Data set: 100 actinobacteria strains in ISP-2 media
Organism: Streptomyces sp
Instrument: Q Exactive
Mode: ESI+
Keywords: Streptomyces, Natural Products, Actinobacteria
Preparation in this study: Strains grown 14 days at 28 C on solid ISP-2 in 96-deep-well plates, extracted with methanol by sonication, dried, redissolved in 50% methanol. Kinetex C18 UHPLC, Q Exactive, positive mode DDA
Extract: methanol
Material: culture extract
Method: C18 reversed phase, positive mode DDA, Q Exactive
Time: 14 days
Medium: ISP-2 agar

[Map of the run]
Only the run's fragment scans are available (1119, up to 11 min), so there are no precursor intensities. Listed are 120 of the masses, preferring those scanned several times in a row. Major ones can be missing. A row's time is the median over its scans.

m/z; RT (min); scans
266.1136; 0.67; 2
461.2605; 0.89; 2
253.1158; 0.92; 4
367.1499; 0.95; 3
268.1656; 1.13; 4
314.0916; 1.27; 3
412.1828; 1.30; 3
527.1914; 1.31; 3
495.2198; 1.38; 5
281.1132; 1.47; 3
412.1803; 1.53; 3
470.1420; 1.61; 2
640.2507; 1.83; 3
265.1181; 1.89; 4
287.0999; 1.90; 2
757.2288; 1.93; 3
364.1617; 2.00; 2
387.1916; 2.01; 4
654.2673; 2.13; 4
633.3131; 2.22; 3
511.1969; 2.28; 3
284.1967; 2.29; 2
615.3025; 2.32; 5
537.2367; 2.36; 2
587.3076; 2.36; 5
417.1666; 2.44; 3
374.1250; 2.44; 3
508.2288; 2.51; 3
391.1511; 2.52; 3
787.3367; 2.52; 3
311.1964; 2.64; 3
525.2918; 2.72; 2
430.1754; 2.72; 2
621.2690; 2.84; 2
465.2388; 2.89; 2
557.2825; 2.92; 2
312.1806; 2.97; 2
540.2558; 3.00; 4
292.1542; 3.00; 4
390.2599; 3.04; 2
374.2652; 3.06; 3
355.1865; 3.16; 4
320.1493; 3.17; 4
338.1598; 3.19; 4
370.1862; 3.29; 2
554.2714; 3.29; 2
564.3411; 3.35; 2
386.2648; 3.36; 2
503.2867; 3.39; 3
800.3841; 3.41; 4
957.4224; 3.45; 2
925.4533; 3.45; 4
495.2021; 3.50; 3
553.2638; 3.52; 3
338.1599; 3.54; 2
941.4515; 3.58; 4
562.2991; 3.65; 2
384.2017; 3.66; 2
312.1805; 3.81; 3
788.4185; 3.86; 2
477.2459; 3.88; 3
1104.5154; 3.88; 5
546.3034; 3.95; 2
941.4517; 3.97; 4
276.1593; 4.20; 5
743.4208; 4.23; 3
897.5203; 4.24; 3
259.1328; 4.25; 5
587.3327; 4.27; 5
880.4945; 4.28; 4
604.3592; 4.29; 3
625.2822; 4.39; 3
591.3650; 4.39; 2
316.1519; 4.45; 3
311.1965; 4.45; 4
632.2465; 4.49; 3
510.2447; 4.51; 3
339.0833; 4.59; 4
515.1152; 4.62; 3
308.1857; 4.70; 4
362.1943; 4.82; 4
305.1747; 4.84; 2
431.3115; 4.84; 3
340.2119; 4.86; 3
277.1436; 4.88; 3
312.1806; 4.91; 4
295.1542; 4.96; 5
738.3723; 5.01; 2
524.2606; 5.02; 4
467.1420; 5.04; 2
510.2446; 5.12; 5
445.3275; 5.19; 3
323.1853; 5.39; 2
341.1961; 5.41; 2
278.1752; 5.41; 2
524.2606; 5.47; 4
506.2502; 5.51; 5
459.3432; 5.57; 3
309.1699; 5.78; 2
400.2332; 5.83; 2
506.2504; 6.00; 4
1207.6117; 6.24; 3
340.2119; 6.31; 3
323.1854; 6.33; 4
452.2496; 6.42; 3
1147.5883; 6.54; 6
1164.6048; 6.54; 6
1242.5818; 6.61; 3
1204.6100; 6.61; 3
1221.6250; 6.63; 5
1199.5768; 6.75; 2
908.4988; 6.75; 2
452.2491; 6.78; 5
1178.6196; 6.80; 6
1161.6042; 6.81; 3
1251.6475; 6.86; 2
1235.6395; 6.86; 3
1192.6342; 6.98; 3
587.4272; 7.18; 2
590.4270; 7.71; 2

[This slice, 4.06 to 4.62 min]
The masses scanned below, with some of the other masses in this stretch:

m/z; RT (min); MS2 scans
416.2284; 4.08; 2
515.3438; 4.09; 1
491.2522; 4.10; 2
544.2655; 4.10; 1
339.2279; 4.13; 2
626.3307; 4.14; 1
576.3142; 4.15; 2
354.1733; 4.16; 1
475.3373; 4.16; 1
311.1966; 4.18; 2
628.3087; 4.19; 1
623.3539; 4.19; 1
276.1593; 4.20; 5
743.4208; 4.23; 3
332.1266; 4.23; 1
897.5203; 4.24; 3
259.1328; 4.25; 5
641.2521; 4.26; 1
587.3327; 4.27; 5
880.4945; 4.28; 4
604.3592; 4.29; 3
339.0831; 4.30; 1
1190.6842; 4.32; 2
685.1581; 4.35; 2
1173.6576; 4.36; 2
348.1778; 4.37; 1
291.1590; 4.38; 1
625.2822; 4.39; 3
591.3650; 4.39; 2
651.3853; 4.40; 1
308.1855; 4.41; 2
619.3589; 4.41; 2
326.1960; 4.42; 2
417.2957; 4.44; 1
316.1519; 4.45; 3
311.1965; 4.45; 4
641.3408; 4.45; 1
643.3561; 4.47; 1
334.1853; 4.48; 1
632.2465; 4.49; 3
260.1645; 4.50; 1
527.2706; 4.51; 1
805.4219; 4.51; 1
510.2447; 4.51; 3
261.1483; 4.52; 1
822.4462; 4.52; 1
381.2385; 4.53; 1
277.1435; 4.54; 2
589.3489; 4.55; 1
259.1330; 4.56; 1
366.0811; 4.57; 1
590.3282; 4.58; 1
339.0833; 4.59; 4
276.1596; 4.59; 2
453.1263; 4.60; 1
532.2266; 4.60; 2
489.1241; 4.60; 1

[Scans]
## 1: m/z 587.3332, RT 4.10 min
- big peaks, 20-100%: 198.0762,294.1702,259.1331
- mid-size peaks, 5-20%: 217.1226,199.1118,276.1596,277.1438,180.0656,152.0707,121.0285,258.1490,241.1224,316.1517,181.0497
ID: Best ion formula, uncertain: C32H47N2O8+.
Candidates for C16H23NO4 [2M+H]+, with the chance of each: 0.14 Streptimidone, C=CC(C)=CC(C)C(=O)CC(O)CC1CC(=O)NC(=O)C1; 0.86 not listed
Annotated peaks: 121.0285 C7H5O2+; 152.0707 C8H10NO2+; 180.0656 C9H10NO3+; 181.0497 C9H9O4+; 198.0762 C9H12NO4+; 199.1118 C14H15O+; 217.1226 C14H17O2+; 241.1224 C16H17O2+; 258.1490 C16H20NO2+; 259.1331 C16H19O3+; 276.1596 C16H22NO3+; 277.1438 C16H21O4+; 294.1702 C16H24NO4+

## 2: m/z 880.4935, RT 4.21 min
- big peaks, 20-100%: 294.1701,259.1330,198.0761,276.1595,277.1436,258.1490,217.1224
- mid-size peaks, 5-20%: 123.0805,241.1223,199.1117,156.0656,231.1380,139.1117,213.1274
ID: Small ions: 156.0656 C7H10NO3+, 123.0805 C8H11O+.

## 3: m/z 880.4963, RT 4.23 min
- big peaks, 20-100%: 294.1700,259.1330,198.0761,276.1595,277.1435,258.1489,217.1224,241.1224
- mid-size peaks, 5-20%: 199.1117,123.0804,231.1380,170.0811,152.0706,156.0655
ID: Small ions: 152.0706 C8H10NO2+.

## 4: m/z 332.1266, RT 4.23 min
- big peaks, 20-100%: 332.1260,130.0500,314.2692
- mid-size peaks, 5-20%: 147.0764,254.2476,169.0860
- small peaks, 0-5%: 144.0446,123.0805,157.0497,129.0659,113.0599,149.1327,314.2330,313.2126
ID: Best ion formula, uncertain: C16H23KNO4+. Another ion of the same compound would help confirm this.

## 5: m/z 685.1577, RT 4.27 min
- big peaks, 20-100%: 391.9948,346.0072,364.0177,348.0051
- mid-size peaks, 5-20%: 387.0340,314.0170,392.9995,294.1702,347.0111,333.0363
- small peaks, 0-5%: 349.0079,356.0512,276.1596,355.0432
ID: Ranked ion formulas (unconfirmed): C25H37N2O16S2+, score 0.20; C28H33N2O16S+, score 0.09.

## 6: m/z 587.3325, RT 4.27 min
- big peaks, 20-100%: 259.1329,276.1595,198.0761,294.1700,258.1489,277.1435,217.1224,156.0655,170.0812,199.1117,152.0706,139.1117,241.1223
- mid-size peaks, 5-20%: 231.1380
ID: Best ion formula, uncertain: C32H47N2O8+.
Annotated peaks: 139.1117 C9H15O+; 152.0706 C8H10NO2+; 156.0655 C7H10NO3+; 170.0812 C8H12NO3+; 198.0761 C9H12NO4+; 199.1117 C14H15O+; 217.1224 C14H17O2+; 231.1380 C15H19O2+; 241.1223 C16H17O2+; 258.1489 C16H20NO2+; 259.1329 C16H19O3+; 276.1595 C16H22NO3+; 277.1435 C16H21O4+; 294.1700 C16H24NO4+

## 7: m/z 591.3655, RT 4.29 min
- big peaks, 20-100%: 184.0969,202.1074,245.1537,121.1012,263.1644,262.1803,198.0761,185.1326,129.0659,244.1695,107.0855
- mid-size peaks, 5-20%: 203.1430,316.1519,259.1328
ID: Best ion formula, uncertain: C32H51N2O8+.
Annotated peaks: 107.0855 C8H11+; 121.1012 C9H13+; 129.0659 C5H9N2O2+; 184.0969 C9H14NO3+; 185.1326 C14H17+; 198.0761 C9H12NO4+; 202.1074 C9H16NO4+; 203.1430 C14H19O+; 244.1695 C16H22NO+; 245.1537 C16H21O2+; 259.1328 C16H19O3+; 262.1803 C16H24NO2+; 263.1644 C16H23O3+; 316.1519 C15H24O7+•

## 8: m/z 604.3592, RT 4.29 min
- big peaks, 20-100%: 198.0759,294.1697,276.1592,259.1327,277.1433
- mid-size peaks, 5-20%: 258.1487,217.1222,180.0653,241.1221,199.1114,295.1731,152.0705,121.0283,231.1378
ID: Best ion formula, uncertain: C32H50N3O8+. Another ion of the same compound would help confirm this.
Annotated peaks: 121.0283 C7H5O2+; 152.0705 C8H10NO2+; 180.0653 C9H10NO3+; 198.0759 C9H12NO4+; 199.1114 C14H15O+; 217.1222 C14H17O2+; 231.1378 C15H19O2+; 241.1221 C16H17O2+; 258.1487 C16H20NO2+; 259.1327 C16H19O3+; 276.1592 C16H22NO3+; 277.1433 C16H21O4+; 294.1697 C16H24NO4+

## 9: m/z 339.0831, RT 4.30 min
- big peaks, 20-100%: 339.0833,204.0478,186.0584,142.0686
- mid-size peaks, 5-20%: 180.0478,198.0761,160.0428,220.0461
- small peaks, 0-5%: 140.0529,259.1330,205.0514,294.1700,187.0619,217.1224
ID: [M+H]+ of C15H18N2O3S2; a weak lead is Thiazostatin B, CN1C(C2CSC(c3ccccc3O)=N2)SCC1(C)C(=O)O or something close to it.
Annotated peaks: 140.0529 C7H10NS+ (loss of C8H9NO3S); 142.0686 C7H12NS+ (loss of C8H7NO3S); 160.0428 C6H10NO2S+ (loss of C9H9NOS); 180.0478 C9H10NOS+ (loss of C6H9NO2S); 186.0584 C8H12NO2S+ (loss of C7H7NOS); 204.0478 C11H10NOS+ (loss of C4H9NO2S); 217.1224 C14H17O2+ (loss of CH2N2OS2); 220.0461 C8H14NO2S2+ (loss of C7H5NO); 339.0833 C15H19N2O3S2+ (precursor)

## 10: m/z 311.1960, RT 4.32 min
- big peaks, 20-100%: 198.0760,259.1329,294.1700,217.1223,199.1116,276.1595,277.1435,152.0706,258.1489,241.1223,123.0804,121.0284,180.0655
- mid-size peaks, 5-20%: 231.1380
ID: Ion C16H27N2O4+, likely [M+NH4]+ of C16H23NO4; structure open.
Candidates for C16H23NO4 [M+NH4]+, with the chance of each: 0.10 Streptimidone, C=CC(C)=CC(C)C(=O)CC(O)CC1CC(=O)NC(=O)C1; 0.04 C=CC(C)=CC(C)C(=O)C=CCC(CC(N)=O)CC(=O)O; 0.86 not listed
Annotated peaks: 121.0284 C7H5O2+ (loss of C9H22N2O2); 123.0804 C8H11O+ (loss of C8H16N2O3); 152.0706 C8H10NO2+ (loss of C8H17NO2); 180.0655 C9H10NO3+ (loss of C7H17NO); 198.0760 C9H12NO4+ (loss of C7H15N); 199.1116 C14H15O+; 217.1223 C14H17O2+; 231.1380 C15H19O2+; 258.1489 C16H20NO2+ (loss of 2 H2O + NH3); 276.1595 C16H22NO3+ (loss of H2O + NH3); 294.1700 C16H24NO4+ (loss of NH3)

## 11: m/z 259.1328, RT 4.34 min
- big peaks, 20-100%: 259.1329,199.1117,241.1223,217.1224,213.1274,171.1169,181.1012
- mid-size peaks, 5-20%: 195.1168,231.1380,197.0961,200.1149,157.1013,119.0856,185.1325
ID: Composition C16H19O3+; not identified further.
Annotated peaks: 119.0856 C9H11+ (loss of C7H8O3); 157.1013 C12H13+ (loss of C4H6O3); 171.1169 C13H15+ (loss of C3H4O3); 181.1012 C14H13+ (loss of C2H6O3); 185.1325 C14H17+ (loss of C2H2O3); 195.1168 C15H15+ (loss of CH2O2 + H2O); 197.0961 C14H13O+ (loss of C2H6O2); 199.1117 C14H15O+ (loss of C2H4O2); 213.1274 C15H17O+ (loss of CH2O2); 217.1224 C14H17O2+ (loss of C2H2O); 231.1380 C15H19O2+ (loss of CO); 241.1223 C16H17O2+ (loss of H2O); 259.1329 C16H19O3+ (precursor)

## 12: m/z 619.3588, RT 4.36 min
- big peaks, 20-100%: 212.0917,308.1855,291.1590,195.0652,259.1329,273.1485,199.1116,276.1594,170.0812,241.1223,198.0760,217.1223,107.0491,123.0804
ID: Ranked ion formulas (unconfirmed): C33H51N2O9+, score 0.16.

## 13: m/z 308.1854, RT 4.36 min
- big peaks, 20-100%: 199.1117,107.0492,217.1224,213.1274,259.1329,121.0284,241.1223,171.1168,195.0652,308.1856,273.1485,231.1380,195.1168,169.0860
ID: Composition C17H26NO4+; not identified further.
Annotated peaks: 107.0492 C7H7O+; 121.0284 C7H5O2+ (loss of C10H21NO2); 169.0860 C9H13O3+ (loss of C8H13NO); 171.1168 C13H15+ (loss of C4H11NO4); 195.0652 C10H11O4+ (loss of C7H15N); 195.1168 C15H15+; 199.1117 C14H15O+; 213.1274 C15H17O+; 217.1224 C14H17O2+ (loss of C3H9NO2); 231.1380 C15H19O2+ (loss of C2H7NO2); 241.1223 C16H17O2+; 259.1329 C16H19O3+; 273.1485 C17H21O3+ (loss of H2O + NH3); 308.1856 C17H26NO4+ (precursor)

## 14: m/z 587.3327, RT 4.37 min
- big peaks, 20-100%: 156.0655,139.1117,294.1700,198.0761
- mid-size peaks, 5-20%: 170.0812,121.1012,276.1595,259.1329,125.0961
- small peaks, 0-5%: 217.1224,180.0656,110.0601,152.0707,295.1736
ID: Best ion formula, uncertain: C32H47N2O8+.
Annotated peaks: 110.0601 C6H8NO+; 121.1012 C9H13+; 125.0961 C8H13O+; 139.1117 C9H15O+; 152.0707 C8H10NO2+; 156.0655 C7H10NO3+; 170.0812 C8H12NO3+; 180.0656 C9H10NO3+; 198.0761 C9H12NO4+; 217.1224 C14H17O2+; 259.1329 C16H19O3+; 276.1595 C16H22NO3+; 294.1700 C16H24NO4+

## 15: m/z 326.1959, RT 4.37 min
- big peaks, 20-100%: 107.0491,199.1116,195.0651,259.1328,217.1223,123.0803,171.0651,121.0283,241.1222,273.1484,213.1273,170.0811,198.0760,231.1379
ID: Composition C17H28NO5+; not identified further.
Annotated peaks: 107.0491 C7H7O+; 121.0283 C7H5O2+; 123.0803 C8H11O+; 170.0811 C8H12NO3+ (loss of C9H16O2); 171.0651 C8H11O4+ (loss of C9H17NO); 195.0651 C10H11O4+ (loss of C7H17NO); 198.0760 C9H12NO4+ (loss of C8H16O); 199.1116 C14H15O+; 213.1273 C15H17O+; 217.1223 C14H17O2+; 231.1379 C15H19O2+; 241.1222 C16H17O2+; 259.1328 C16H19O3+; 273.1484 C17H21O3+ (loss of 2 H2O + NH3)

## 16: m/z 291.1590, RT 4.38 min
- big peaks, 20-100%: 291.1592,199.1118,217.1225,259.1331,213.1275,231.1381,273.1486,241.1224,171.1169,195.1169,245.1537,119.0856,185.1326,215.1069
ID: Composition C17H23O4+; not identified further.
Annotated peaks: 119.0856 C9H11+ (loss of C8H12O4); 171.1169 C13H15+ (loss of C4H8O4); 185.1326 C14H17+ (loss of C3H6O4); 195.1169 C15H15+; 199.1118 C14H15O+ (loss of C3H8O3); 213.1275 C15H17O+ (loss of C2H6O3); 215.1069 C14H15O2+ (loss of C3H8O2); 217.1225 C14H17O2+ (loss of C3H6O2); 231.1381 C15H19O2+ (loss of C2H4O2); 241.1224 C16H17O2+; 245.1537 C16H21O2+ (loss of CH2O2); 259.1331 C16H19O3+ (loss of CH4O); 273.1486 C17H21O3+ (loss of H2O); 291.1592 C17H23O4+ (precursor)

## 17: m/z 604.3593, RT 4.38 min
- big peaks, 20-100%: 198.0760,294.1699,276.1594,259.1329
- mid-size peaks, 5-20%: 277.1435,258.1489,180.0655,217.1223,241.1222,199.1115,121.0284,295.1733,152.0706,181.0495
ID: Best ion formula, uncertain: C32H50N3O8+. Another ion of the same compound would help confirm this.
Annotated peaks: 121.0284 C7H5O2+; 152.0706 C8H10NO2+; 180.0655 C9H10NO3+; 181.0495 C9H9O4+; 198.0760 C9H12NO4+; 199.1115 C14H15O+; 217.1223 C14H17O2+; 241.1222 C16H17O2+; 258.1489 C16H20NO2+; 259.1329 C16H19O3+; 276.1594 C16H22NO3+; 277.1435 C16H21O4+; 294.1699 C16H24NO4+

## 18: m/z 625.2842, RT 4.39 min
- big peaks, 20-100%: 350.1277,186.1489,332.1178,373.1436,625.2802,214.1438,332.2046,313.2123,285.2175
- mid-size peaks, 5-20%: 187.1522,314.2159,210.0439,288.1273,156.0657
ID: Small ions: 156.0657 C7H10NO3+.

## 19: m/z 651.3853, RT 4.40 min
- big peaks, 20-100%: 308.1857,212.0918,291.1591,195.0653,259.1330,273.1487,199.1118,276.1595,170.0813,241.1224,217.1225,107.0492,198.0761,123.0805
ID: Best ion formula, uncertain: C34H55N2O10+.
Annotated peaks: 107.0492 C7H7O+; 123.0805 C8H11O+; 170.0813 C8H12NO3+; 195.0653 C10H11O4+; 198.0761 C9H12NO4+; 199.1118 C14H15O+; 212.0918 C10H14NO4+; 217.1225 C14H17O2+; 241.1224 C16H17O2+; 259.1330 C16H19O3+; 273.1487 C17H21O3+; 276.1595 C16H22NO3+; 291.1591 C17H23O4+; 308.1857 C17H26NO4+

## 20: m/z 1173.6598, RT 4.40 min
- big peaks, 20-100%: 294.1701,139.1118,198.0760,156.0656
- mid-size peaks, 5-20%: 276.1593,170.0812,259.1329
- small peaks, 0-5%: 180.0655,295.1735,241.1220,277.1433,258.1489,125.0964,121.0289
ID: Small ions: 156.0656 C7H10NO3+, 139.1118 C9H15O+.

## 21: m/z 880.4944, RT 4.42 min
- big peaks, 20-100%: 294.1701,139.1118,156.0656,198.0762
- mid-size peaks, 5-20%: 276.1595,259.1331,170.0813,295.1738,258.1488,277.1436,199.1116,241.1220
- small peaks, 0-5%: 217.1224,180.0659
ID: Small ions: 156.0656 C7H10NO3+, 139.1118 C9H15O+.

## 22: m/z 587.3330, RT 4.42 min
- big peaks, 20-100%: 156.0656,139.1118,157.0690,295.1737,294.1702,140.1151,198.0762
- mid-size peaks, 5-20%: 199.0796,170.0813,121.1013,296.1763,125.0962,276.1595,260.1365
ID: Best ion formula, uncertain: C32H47N2O8+.
Candidates for C16H23NO4 [2M+H]+, with the chance of each: 0.16 Streptimidone, C=CC(C)=CC(C)C(=O)CC(O)CC1CC(=O)NC(=O)C1; 0.84 not listed
Annotated peaks: 121.1013 C9H13+; 125.0962 C8H13O+; 139.1118 C9H15O+; 156.0656 C7H10NO3+; 170.0813 C8H12NO3+; 198.0762 C9H12NO4+; 276.1595 C16H22NO3+; 294.1702 C16H24NO4+; 295.1737 C13H27O7+

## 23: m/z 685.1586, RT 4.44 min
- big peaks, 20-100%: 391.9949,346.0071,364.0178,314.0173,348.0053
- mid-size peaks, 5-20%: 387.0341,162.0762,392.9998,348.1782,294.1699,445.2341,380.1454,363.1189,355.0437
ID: Ranked ion formulas (unconfirmed): C25H37N2O16S2+, score 0.44.

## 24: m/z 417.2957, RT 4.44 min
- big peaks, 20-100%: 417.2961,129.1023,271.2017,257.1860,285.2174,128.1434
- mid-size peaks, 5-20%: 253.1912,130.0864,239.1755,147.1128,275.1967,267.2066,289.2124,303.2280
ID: Ion C21H41N2O6+, likely [M+H]+ of C21H40N2O6; structure open.
Annotated peaks: 128.1434 C8H18N+; 129.1023 C6H13N2O+; 130.0864 C6H12NO2+; 147.1128 C6H15N2O2+; 239.1755 C13H23N2O2+ (loss of C8H18O4); 253.1912 C14H25N2O2+ (loss of C7H16O4); 257.1860 C13H25N2O3+ (loss of C8H16O3); 267.2066 C15H27N2O2+ (loss of C6H14O4); 271.2017 C14H27N2O3+ (loss of C7H14O3); 275.1967 C13H27N2O4+ (loss of C8H14O2); 285.2174 C15H29N2O3+ (loss of C6H12O3); 289.2124 C14H29N2O4+ (loss of C7H12O2); 303.2280 C15H31N2O4+ (loss of C6H10O2); 417.2961 C21H41N2O6+ (precursor)

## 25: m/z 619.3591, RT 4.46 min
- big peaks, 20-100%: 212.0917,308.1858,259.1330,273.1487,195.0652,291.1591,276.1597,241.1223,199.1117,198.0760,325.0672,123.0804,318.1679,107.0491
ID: Ranked ion formulas (unconfirmed): C33H51N2O9+, score 0.16.

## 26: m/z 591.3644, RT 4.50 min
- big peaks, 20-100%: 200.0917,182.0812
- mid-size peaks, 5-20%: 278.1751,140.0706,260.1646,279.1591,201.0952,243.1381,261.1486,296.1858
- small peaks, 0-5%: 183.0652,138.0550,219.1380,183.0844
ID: Composition C32H51N2O8+; not identified further.
Annotated peaks: 140.0706 C7H10NO2+; 182.0812 C9H12NO3+; 183.0652 C9H11O4+; 200.0917 C9H14NO4+; 243.1381 C16H19O2+; 260.1646 C16H22NO2+; 261.1486 C16H21O3+; 278.1751 C16H24NO3+; 279.1591 C16H23O4+; 296.1858 C16H26NO4+

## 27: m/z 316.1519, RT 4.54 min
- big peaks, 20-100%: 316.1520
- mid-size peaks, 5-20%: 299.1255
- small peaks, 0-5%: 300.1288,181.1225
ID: This mass peaks at the same time as that of scan 10, and together they fit one molecule, C16H23NO4, as [M+NH4]+ there and [M+Na]+ here. That would make the ion C16H23NNaO4+.
Annotated peaks: 181.1225 C11H17O2+ (loss of C5H6NNaO2); 299.1255 C16H20NaO4+ (loss of NH3); 316.1520 C16H23NNaO4+ (precursor)

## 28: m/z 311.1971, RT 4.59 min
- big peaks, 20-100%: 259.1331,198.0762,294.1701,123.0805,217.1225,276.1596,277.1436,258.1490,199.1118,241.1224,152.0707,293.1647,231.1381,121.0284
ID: Ion C16H27N2O4+, likely [M+NH4]+ of C16H23NO4; structure open.
Candidates for C16H23NO4 [M+NH4]+, with the chance of each: 0.10 Streptimidone, C=CC(C)=CC(C)C(=O)CC(O)CC1CC(=O)NC(=O)C1; 0.04 C=CC(C)=CC(C)C(=O)C=CCC(CC(N)=O)CC(=O)O; 0.86 not listed
Annotated peaks: 121.0284 C7H5O2+ (loss of C9H22N2O2); 123.0805 C8H11O+ (loss of C8H16N2O3); 152.0707 C8H10NO2+ (loss of C8H17NO2); 198.0762 C9H12NO4+ (loss of C7H15N); 199.1118 C14H15O+; 217.1225 C14H17O2+; 231.1381 C15H19O2+; 258.1490 C16H20NO2+ (loss of 2 H2O + NH3); 276.1596 C16H22NO3+ (loss of H2O + NH3); 294.1701 C16H24NO4+ (loss of NH3)

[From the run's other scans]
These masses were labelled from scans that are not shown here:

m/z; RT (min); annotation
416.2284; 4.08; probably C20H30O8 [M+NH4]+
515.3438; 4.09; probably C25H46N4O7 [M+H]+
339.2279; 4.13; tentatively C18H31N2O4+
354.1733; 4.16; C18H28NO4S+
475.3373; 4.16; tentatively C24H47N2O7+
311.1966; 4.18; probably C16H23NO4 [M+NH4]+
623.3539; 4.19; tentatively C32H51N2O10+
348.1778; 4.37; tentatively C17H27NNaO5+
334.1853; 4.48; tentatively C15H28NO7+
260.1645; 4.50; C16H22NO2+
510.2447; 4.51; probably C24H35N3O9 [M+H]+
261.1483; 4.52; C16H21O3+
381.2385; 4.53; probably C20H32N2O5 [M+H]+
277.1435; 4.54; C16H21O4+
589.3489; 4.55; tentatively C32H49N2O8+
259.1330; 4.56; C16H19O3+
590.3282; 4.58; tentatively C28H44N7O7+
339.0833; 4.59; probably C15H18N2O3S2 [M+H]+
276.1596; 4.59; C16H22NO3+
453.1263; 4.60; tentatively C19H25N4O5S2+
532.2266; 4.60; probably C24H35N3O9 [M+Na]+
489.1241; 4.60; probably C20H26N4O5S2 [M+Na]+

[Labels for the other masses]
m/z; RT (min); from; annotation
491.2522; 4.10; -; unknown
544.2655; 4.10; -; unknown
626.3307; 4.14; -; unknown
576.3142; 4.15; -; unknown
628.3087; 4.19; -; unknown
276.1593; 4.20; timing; probably [M+H-H2O]+ of the molecule that gives 311.1966 (C16H23NO4)
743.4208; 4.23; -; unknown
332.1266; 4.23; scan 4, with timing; probably [M+K]+ of the molecule that gives 311.1966 (C16H23NO4)
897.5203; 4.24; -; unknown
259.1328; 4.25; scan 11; C16H19O3+
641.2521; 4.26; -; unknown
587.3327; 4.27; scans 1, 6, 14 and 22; tentatively C32H47N2O8+
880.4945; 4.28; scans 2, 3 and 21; unknown
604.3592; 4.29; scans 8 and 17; tentatively C32H50N3O8+
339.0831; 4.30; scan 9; tentatively Thiazostatin B or an isomer, C15H18N2O3S2 [M+H]+
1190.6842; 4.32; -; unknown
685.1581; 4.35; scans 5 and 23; unknown
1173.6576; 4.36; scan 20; unknown
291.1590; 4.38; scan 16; C17H23O4+
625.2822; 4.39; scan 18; unknown
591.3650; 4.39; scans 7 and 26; tentatively C32H51N2O8+
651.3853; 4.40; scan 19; tentatively C34H55N2O10+
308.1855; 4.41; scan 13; C17H26NO4+
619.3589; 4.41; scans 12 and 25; unknown
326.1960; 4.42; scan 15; C17H28NO5+
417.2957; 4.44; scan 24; probably C21H40N2O6 [M+H]+
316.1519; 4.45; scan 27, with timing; probably [M+Na]+ of the molecule that gives 311.1965 (C16H23NO4)
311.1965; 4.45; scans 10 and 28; probably C16H23NO4 [M+NH4]+
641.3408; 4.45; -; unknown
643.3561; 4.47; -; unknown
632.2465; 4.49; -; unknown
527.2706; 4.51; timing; probably [M+NH4]+ of the molecule that gives 510.2447 (C24H35N3O9)
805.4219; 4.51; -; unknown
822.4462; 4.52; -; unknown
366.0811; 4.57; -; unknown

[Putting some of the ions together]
- At 4.18 min, 3 masses probably come from one molecule, C16H23NO4: 311.1966 [M+NH4]+, 332.1266 [M+K]+ and 276.1593 [M+H-H2O]+.
- At 4.45 min, 2 masses probably come from one molecule, C16H23NO4: 311.1965 [M+NH4]+ and 316.1519 [M+Na]+.
- At 4.51 min, 2 masses probably come from one molecule, C24H35N3O9: 510.2447 [M+H]+ and 527.2706 [M+NH4]+.